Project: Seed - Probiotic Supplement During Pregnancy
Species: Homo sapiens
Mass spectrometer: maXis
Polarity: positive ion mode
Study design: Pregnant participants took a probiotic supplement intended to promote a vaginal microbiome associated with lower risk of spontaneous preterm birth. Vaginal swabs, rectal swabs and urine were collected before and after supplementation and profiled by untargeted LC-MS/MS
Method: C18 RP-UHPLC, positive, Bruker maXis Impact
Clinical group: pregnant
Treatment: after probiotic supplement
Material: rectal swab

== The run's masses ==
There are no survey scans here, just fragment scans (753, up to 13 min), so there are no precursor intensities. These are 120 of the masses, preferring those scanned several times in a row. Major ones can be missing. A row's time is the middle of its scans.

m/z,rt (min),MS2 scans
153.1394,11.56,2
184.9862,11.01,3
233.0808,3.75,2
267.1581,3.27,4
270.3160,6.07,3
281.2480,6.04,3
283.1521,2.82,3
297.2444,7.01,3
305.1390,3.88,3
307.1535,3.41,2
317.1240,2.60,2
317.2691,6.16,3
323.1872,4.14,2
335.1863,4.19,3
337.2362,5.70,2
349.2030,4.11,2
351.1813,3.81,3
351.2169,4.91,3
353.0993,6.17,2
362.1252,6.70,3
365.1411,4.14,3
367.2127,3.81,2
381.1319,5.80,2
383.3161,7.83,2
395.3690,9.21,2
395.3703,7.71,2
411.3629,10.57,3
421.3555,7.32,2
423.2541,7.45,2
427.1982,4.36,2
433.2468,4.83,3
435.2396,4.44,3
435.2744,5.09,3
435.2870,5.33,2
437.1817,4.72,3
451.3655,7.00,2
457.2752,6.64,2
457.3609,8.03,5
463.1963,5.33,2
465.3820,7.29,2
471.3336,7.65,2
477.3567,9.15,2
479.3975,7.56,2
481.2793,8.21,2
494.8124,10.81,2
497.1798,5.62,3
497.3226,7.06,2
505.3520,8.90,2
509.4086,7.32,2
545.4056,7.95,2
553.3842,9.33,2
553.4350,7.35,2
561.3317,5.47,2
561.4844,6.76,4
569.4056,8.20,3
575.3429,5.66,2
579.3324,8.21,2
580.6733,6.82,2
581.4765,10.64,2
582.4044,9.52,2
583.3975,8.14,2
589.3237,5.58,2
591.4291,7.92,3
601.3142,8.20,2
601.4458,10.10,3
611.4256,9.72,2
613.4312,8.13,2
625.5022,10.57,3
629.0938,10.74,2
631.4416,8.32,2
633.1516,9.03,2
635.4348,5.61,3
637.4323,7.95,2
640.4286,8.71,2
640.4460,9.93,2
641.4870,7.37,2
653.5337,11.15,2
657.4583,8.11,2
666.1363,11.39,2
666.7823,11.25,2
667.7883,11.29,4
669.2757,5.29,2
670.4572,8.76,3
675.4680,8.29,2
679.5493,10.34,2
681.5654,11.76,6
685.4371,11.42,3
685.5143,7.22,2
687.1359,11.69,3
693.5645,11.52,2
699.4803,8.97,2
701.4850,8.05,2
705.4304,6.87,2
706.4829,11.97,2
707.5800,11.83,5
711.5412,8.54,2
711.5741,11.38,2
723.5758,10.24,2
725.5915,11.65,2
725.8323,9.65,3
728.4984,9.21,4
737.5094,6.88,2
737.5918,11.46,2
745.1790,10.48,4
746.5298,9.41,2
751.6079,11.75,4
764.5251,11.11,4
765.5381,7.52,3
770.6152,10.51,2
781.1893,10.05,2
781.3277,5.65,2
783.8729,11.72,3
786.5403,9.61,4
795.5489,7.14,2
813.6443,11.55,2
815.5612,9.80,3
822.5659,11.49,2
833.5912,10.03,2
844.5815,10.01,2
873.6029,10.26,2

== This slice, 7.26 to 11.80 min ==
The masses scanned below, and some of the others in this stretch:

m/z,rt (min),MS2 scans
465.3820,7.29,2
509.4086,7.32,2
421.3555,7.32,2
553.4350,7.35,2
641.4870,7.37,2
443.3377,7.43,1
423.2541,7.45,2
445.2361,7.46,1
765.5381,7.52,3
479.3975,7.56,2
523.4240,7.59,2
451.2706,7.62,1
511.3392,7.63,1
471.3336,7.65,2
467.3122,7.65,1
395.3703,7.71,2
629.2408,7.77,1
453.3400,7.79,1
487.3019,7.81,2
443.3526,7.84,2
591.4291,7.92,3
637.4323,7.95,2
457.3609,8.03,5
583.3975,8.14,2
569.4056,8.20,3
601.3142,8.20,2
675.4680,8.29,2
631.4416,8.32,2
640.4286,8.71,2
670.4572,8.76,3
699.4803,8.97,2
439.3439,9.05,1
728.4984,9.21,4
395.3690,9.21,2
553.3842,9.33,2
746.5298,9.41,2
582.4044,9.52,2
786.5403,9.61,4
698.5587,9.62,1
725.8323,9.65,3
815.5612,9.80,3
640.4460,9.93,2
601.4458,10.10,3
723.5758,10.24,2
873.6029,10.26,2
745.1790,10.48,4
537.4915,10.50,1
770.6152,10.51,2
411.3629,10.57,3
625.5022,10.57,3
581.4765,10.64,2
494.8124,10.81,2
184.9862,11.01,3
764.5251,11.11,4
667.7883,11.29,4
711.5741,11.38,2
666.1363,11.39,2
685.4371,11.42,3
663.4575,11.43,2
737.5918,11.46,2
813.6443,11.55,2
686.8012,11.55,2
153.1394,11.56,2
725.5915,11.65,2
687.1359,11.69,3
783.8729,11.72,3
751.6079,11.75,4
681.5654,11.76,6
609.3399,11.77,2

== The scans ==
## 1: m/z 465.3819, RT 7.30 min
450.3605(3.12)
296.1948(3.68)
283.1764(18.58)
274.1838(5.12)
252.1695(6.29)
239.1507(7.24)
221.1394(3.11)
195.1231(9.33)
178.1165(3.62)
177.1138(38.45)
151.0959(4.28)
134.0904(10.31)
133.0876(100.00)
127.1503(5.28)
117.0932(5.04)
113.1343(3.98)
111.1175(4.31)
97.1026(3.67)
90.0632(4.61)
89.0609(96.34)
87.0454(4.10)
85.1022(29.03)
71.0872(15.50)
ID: [M+H]+ of C25H52O7; a weak lead is CCCCCCCCCCCCCOCCOCCOCCOCCOCCOCCO or something close to it. Likely class: Organooxygen compounds.
Possible structures for C25H52O7 [M+H]+ (probability): CCCCCCCCCCCCCOCCOCCOCCOCCOCCOCCO, p=0.42 | CC(C)CCCCCCCCCCOCCOCCOCCOCCOCCOCCO, p=0.05 | not listed, p=0.53

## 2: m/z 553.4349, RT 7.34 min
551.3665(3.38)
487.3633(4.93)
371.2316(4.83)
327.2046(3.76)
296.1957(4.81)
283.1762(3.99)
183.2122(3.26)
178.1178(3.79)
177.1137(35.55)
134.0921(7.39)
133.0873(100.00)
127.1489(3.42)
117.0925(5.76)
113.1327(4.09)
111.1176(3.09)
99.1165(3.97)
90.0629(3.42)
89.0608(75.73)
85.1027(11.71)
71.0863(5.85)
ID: C29H61O9+; most likely C29H60O9 as [M+H]+. No structure assigned. Likely class: Organooxygen compounds. This scan alone may not settle the call.
Possible structures for C29H60O9 [M+H]+ (probability): CCCCCCCCCCCCCOCCOCCOCCOCCOCCOCCOCCOCCO, p=0.29 | CC(C)CCCCCCCCCCOCCOCCOCCOCCOCCOCCOCCOCCO, p=0.04 | not listed, p=0.67

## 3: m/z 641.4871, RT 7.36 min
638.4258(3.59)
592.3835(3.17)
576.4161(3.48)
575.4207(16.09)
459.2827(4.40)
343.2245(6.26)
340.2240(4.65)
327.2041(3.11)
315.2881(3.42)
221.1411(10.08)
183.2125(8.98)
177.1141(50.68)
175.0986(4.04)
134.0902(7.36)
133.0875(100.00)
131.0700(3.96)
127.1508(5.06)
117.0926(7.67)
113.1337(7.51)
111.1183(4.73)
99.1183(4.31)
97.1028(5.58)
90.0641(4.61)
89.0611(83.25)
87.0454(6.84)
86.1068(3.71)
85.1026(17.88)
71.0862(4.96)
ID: Fragment formulas: 177.1141 C8H17O4+, 133.0875 C6H13O3+, 89.0611 C4H9O2+, 85.1026 C6H13+. [M+H]+ of C33H68O11; a weak lead is C13-Alcohol-10-ethoxylate, CCCCCCCCCCCCCOCCOCCOCCOCCOCCOCCOCCOCCOCCOCCO or something close to it. Likely class: Organooxygen compounds.
Possible structures for C33H68O11 [M+H]+ (probability): C13-Alcohol-10-ethoxylate, CCCCCCCCCCCCCOCCOCCOCCOCCOCCOCCOCCOCCOCCOCCO, p=0.34 | CC(C)CCCCCCCCCCOCCOCCOCCOCCOCCOCCOCCOCCOCCOCCO, p=0.03 | not listed, p=0.63

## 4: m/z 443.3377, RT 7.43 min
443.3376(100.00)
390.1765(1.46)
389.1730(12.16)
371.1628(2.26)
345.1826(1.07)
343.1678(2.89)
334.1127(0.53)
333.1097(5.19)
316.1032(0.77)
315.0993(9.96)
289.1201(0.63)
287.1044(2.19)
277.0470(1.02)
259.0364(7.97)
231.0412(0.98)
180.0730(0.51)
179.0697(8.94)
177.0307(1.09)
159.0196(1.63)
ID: Best ion formula, uncertain: C23H48NaO6+. This ion alone may not settle the call.

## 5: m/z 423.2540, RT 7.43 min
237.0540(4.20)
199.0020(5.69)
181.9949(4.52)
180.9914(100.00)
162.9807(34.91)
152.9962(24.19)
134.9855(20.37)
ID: Peaks explained: 180.9914 C4H6O6P+, 162.9807 C4H4O5P+, 152.9962 C3H6O5P+. [M+H]+ of C20H39O7P; best candidate, uncertain: dibutyl 2-dibutoxyphosphorylbutanedioate, CCCCOC(=O)CC(C(=O)OCCCC)P(=O)(OCCCC)OCCCC. Likely class: Organic phosphonic acids and derivatives.
Possible structures for C20H39O7P [M+H]+ (probability): dibutyl 2-dibutoxyphosphorylbutanedioate, CCCCOC(=O)CC(C(=O)OCCCC)P(=O)(OCCCC)OCCCC, p=0.64 | not listed, p=0.36

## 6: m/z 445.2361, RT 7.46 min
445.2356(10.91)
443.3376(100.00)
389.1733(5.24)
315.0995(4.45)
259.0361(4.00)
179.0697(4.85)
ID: Appears at about the same time as scan 5, and together they fit one molecule, C20H39O7P, as [M+H]+ there and [M+Na]+ here. So this ion is probably C20H39NaO7P+.

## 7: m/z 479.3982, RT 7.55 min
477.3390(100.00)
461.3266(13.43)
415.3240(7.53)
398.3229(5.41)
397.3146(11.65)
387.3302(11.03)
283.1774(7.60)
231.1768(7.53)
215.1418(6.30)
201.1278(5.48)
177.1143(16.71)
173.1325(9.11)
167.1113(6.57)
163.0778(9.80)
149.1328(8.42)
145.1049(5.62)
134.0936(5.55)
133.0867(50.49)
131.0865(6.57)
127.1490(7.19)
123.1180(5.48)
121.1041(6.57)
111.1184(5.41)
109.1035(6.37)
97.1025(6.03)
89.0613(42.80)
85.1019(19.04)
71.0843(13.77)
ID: Fragment formulas: 173.1325 C13H17+, 85.1019 C6H13+, 71.0843 C5H11+. Best ion formula, uncertain: C26H55O7+.
Possible structures for C26H54O7 [M+H]+ (probability): 3,6,9,12,15,18-Hexaoxadotriacontan-1-ol, CCCCCCCCCCCCCCOCCOCCOCCOCCOCCOCCO, p=0.48 | not listed, p=0.52

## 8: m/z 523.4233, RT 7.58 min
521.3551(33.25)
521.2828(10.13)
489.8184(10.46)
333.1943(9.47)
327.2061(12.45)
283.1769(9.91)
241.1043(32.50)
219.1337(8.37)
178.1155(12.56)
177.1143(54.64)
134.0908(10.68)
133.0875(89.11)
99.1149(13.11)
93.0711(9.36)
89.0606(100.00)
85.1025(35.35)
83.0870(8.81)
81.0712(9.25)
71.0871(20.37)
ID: C28H59O8+; most likely C28H58O8 as [M+H]+. No structure assigned. Likely class: Organooxygen compounds.
Possible structures for C28H58O8 [M+H]+ (probability): CCCCCCCCCCCCCCOCCOCCOCCOCCOCCOCCOCCO, p=0.37 | not listed, p=0.63

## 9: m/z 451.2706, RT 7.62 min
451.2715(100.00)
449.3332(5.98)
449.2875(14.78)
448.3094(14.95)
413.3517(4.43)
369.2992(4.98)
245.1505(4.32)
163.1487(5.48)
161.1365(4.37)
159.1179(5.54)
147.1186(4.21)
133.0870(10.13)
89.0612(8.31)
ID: Best ion formula, uncertain: C25H39O7+. This scan alone may not settle the call.

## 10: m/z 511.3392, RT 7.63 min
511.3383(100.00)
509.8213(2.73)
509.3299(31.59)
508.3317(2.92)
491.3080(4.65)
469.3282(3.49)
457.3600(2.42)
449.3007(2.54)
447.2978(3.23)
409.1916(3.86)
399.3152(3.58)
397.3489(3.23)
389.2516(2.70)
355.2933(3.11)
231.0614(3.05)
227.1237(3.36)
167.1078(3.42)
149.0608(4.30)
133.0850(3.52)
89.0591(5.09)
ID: Mass differences fit C2H2O to 469.3282. Fragments with one fitting formula: 89.0591 C4H9O2+.

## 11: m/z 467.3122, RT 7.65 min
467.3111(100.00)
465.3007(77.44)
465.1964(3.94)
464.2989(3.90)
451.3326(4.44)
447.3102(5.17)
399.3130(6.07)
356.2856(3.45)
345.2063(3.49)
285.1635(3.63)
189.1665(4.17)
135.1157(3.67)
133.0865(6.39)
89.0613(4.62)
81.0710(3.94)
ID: Fragments with one fitting formula: 89.0613 C4H9O2+, 81.0710 C6H9+.

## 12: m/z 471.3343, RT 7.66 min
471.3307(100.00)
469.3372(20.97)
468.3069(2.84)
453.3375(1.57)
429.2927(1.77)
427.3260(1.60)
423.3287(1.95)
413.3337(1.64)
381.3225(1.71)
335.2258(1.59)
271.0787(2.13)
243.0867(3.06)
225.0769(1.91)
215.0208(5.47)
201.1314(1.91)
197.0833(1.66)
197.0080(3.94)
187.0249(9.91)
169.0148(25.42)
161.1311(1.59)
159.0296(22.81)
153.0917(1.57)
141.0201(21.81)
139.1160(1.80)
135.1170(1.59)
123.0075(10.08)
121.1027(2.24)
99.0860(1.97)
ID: Best ion formula, uncertain: C26H47O7+.

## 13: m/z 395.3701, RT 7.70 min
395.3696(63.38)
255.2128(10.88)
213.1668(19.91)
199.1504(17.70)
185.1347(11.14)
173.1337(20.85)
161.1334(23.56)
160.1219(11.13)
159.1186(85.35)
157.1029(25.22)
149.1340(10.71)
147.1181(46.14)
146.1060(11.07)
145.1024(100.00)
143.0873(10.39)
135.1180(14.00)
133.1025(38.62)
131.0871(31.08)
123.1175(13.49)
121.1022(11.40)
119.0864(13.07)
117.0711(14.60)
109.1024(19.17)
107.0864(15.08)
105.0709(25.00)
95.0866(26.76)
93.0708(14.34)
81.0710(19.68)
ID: Best ion formula, uncertain: C29H47+. Likely class: Steroids and steroid derivatives.
Possible structures (probability): Ikshusterol, CCC(CCC(C)C1CCC2C3C(O)C=C4CC(O)CCC4(C)C3CCC12C)C(C)C as [M+H-2H2O]+, p=0.19 | Stigmast-4-ene-3,6-diol, CCC(CCC(C)C1CCC2C3CC(O)C4=CC(O)CCC4(C)C3CCC12C)C(C)C as [M+H-2H2O]+, p=0.04 | CCC(CCC(C)C1CCC2C3C=CC4=CC=CCC4(C)C3CCC12C)C(C)C as [M+H]+, p=0.04 | not listed, p=0.73

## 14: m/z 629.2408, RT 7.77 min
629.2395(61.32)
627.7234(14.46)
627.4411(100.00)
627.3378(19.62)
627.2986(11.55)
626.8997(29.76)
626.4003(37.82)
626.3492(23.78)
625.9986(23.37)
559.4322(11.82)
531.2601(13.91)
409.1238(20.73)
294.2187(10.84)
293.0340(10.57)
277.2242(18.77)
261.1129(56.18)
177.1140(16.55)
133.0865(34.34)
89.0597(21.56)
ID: Mass differences fit H3PO4 to 531.2601. Fragments with one fitting formula: 89.0597 C4H9O2+.

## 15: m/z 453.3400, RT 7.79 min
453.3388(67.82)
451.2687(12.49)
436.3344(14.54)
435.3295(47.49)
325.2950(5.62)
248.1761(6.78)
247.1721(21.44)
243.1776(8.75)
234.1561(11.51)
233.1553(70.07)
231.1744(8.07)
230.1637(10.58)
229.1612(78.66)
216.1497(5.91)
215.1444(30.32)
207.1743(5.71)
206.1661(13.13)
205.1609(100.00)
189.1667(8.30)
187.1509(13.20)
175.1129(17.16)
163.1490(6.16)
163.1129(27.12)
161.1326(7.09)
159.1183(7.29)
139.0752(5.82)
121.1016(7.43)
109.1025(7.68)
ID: Mass differences fit H2O to 435.3295. Ion formula C30H45O3+; adduct and structure open. This scan alone may not settle the call.

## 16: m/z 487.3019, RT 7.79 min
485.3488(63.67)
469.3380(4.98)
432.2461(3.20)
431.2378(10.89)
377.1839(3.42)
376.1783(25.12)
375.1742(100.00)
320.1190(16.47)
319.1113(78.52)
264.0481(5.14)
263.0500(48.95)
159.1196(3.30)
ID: Mass differences fit C4H8 to 431.2378. [M+H]+ of C29H43O4P; best candidate, uncertain: CC(C)(C)c1cc2c(c(C(C)(C)C)c1)OP(=O)(O)Oc1c(cc(C(C)(C)C)cc1C(C)(C)C)C2.
Possible structures for C29H43O4P [M+H]+ (probability): CC(C)(C)c1cc2c(c(C(C)(C)C)c1)OP(=O)(O)Oc1c(cc(C(C)(C)C)cc1C(C)(C)C)C2, p=0.56 | not listed, p=0.44

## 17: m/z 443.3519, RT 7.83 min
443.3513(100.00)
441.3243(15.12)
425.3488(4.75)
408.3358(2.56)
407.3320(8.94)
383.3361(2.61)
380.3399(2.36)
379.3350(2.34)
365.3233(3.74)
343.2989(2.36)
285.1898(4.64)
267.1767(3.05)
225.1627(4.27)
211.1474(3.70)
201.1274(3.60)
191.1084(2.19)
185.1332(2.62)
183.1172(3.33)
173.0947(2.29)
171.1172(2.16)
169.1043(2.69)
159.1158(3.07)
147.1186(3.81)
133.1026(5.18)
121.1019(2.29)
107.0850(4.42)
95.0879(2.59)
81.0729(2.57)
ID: Mass differences fit 2 H2O to 407.3320, CH2O2 + H2O to 379.3350. Fragments: 407.3320 C29H43O+, 365.3233 C27H41+, 225.1627 C17H21+, 147.1186 C11H15+, 133.1026 C10H13+, 107.0850 C8H11+. Best ion formula, uncertain: C29H47O3+.

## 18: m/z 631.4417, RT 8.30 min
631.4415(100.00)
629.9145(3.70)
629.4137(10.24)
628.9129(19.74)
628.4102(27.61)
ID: Best ion formula, uncertain: C32H64NaO10+.

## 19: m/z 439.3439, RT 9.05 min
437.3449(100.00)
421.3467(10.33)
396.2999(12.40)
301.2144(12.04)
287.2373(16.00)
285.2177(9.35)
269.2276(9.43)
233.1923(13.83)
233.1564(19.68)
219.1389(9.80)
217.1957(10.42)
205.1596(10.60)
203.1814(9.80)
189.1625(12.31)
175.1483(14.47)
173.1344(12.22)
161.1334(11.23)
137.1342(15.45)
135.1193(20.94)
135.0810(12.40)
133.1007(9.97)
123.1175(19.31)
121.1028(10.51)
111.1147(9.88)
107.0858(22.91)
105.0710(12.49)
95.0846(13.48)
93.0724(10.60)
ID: Fragments with one fitting formula: 137.1342 C10H17+, 123.1175 C9H15+, 121.1028 C9H13+.

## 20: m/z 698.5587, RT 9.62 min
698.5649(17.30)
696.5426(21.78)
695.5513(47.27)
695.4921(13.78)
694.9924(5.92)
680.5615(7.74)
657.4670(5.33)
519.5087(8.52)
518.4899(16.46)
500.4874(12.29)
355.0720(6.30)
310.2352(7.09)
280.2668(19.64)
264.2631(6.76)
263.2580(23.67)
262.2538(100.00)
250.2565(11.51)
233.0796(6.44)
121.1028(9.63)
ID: Mass differences fit C6H12O6 to 518.4899. C40H76NO8+; most likely C40H75NO8 as [M+H]+. No structure assigned. Likely class: Sphingolipids. This scan alone may not settle the call.

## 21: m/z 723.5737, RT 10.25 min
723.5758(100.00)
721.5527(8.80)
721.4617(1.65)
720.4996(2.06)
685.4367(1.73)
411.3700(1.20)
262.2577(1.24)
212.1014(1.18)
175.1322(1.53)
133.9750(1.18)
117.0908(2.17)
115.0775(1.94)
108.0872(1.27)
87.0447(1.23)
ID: Fragments with one fitting formula: 115.0775 C6H11O2+, 87.0447 C4H7O2+.

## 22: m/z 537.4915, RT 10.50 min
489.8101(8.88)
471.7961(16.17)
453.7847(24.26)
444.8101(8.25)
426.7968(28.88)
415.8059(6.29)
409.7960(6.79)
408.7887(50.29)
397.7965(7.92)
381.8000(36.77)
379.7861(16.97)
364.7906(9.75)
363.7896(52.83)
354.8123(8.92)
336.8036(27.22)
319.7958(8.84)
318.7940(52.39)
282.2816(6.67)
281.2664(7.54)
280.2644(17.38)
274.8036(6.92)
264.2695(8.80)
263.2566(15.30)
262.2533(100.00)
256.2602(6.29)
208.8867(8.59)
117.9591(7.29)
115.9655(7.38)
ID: Best ion formula, uncertain: C34H65O4+. This ion alone may not settle the call. Some main peaks are unassigned, so the spectrum may be mixed.

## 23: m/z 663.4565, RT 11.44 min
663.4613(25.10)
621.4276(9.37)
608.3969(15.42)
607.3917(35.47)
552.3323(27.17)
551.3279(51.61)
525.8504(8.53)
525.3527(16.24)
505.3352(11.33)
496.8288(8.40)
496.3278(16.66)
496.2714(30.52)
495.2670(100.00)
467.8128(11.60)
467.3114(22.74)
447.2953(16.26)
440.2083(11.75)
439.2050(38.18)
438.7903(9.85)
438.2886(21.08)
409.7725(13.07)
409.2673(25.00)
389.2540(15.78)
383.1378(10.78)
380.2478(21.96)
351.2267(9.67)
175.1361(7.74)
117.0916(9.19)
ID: Mass differences fit C4H8 to 607.3917. [M+H]+ of C42H63O4P; best candidate, uncertain: Tris(2,4-di-tert-butylphenyl)phosphate, CC(C)(C)c1ccc(OP(=O)(Oc2ccc(C(C)(C)C)cc2C(C)(C)C)Oc2ccc(C(C)(C)C)cc2C(C)(C)C)c(C(C)(C)C)c1.
Possible structures for C42H63O4P [M+H]+ (probability): Tris(2,4-di-tert-butylphenyl)phosphate, CC(C)(C)c1ccc(OP(=O)(Oc2ccc(C(C)(C)C)cc2C(C)(C)C)Oc2ccc(C(C)(C)C)cc2C(C)(C)C)c(C(C)(C)C)c1, p=0.50 | tris(2,5-ditert-butylphenyl) phosphate, CC(C)(C)c1ccc(C(C)(C)C)c(OP(=O)(Oc2cc(C(C)(C)C)ccc2C(C)(C)C)Oc2cc(C(C)(C)C)ccc2C(C)(C)C)c1, p=0.05 | tris(2,6-ditert-butylphenyl) phosphate, CC(C)(C)c1cccc(C(C)(C)C)c1OP(=O)(Oc1c(C(C)(C)C)cccc1C(C)(C)C)Oc1c(C(C)(C)C)cccc1C(C)(C)C, p=0.05 | tris(3,4-ditert-butylphenyl) phosphate, CC(C)(C)c1ccc(OP(=O)(Oc2ccc(C(C)(C)C)c(C(C)(C)C)c2)Oc2ccc(C(C)(C)C)c(C(C)(C)C)c2)cc1C(C)(C)C, p=0.05 | tris(3,5-ditert-butylphenyl) phosphate, CC(C)(C)c1cc(OP(=O)(Oc2cc(C(C)(C)C)cc(C(C)(C)C)c2)Oc2cc(C(C)(C)C)cc(C(C)(C)C)c2)cc(C(C)(C)C)c1, p=0.04 | not listed, p=0.31

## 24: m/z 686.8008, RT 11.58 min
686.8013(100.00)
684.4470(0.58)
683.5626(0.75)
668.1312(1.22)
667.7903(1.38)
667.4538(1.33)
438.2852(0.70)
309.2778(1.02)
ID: Likely inorganic or metal-containing ion. This scan alone may not settle the call.

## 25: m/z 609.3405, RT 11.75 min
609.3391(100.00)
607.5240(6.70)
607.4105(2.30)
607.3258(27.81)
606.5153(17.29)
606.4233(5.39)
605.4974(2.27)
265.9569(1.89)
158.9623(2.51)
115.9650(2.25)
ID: Best ion formula, uncertain: C34H50NaO8+. This scan alone may not settle the call.

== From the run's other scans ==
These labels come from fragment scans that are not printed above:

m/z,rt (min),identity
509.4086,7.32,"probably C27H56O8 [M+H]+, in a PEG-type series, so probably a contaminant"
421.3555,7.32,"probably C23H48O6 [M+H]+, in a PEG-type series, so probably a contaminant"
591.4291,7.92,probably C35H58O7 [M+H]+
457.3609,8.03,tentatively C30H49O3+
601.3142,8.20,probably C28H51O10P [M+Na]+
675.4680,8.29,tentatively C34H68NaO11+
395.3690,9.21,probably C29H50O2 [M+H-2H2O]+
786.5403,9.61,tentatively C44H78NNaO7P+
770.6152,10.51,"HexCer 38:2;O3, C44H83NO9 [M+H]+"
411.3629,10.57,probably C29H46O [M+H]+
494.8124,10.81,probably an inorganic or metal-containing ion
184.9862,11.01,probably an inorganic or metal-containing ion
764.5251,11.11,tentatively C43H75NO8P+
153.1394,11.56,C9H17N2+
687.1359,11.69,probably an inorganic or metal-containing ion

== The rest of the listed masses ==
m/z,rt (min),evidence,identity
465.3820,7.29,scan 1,"tentatively CCCCCCCCCCCCCOCCOCCOCCOCCOCCOCCO or an isomer, C25H52O7 [M+H]+, usually a lab contaminant"
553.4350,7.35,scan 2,"probably C29H60O9 [M+H]+, in a PEG-type series, so probably a contaminant"
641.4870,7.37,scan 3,"tentatively C13-Alcohol-10-ethoxylate or an isomer, C33H68O11 [M+H]+, usually a lab contaminant"
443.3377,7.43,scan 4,tentatively C23H48NaO6+
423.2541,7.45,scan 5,"tentatively dibutyl 2-dibutoxyphosphorylbutanedioate, C20H39O7P [M+H]+, usually a lab contaminant"
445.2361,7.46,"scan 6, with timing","probably [M+Na]+ of the molecule that gives 423.2541 (tentatively dibutyl 2-dibutoxyphosphorylbutanedioate), usually a lab contaminant"
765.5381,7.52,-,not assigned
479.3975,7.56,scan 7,tentatively C26H55O7+
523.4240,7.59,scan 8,probably C28H58O8 [M+H]+
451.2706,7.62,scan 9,tentatively C25H39O7+
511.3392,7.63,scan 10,not assigned
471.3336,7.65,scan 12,tentatively C26H47O7+
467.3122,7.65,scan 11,not assigned
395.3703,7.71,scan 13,tentatively C29H47+
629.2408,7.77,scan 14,not assigned
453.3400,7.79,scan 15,probably C30H45O3+
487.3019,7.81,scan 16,"tentatively CC(C)(C)c1cc2c(c(C(C)(C)C)c1)OP(=O)(O)Oc1c(cc(C(C)(C)C)cc1C(C)(C)C)C2, C29H43O4P [M+H]+, usually a lab contaminant"
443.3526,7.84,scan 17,tentatively C29H47O3+
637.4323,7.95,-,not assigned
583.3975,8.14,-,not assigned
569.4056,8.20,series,"probably a PEG-type polymer or detergent, in a series with steps of C2H4O"
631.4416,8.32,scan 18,tentatively C32H64NaO10+
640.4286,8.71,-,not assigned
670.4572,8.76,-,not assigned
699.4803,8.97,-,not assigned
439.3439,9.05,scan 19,not assigned
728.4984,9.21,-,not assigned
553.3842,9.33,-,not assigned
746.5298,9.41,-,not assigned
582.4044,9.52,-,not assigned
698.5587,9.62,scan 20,probably C40H75NO8 [M+H]+
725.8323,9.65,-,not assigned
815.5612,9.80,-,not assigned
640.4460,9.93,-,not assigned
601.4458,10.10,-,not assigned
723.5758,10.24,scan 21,not assigned
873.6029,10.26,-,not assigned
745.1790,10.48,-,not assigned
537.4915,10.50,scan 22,tentatively C34H65O4+ (the spectrum may be mixed)
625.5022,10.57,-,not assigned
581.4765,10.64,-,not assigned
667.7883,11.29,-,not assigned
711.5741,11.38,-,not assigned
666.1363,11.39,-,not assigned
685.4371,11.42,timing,"probably [M+Na]+ of the molecule that gives 663.4575 (tentatively Tris(2,4-di-tert-butylphenyl)phosphate), usually a lab contaminant"
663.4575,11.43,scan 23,"tentatively Tris(2,4-di-tert-butylphenyl)phosphate, C42H63O4P [M+H]+, usually a lab contaminant"
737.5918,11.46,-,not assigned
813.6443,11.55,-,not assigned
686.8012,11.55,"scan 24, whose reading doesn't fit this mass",not assigned
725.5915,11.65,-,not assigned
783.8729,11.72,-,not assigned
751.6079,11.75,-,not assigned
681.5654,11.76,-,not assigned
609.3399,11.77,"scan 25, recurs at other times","tentatively C34H50NaO8+ (perhaps background, or a peak's tail)"

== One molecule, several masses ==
- At 7.45 min, 2 masses probably come from one molecule, tentatively dibutyl 2-dibutoxyphosphorylbutanedioate (C20H39O7P), usually a lab contaminant: 423.2541 [M+H]+ and 445.2361 [M+Na]+.
- At 11.43 min, 2 masses probably come from one molecule, tentatively Tris(2,4-di-tert-butylphenyl)phosphate (C42H63O4P), usually a lab contaminant: 663.4575 [M+H]+ and 685.4371 [M+Na]+.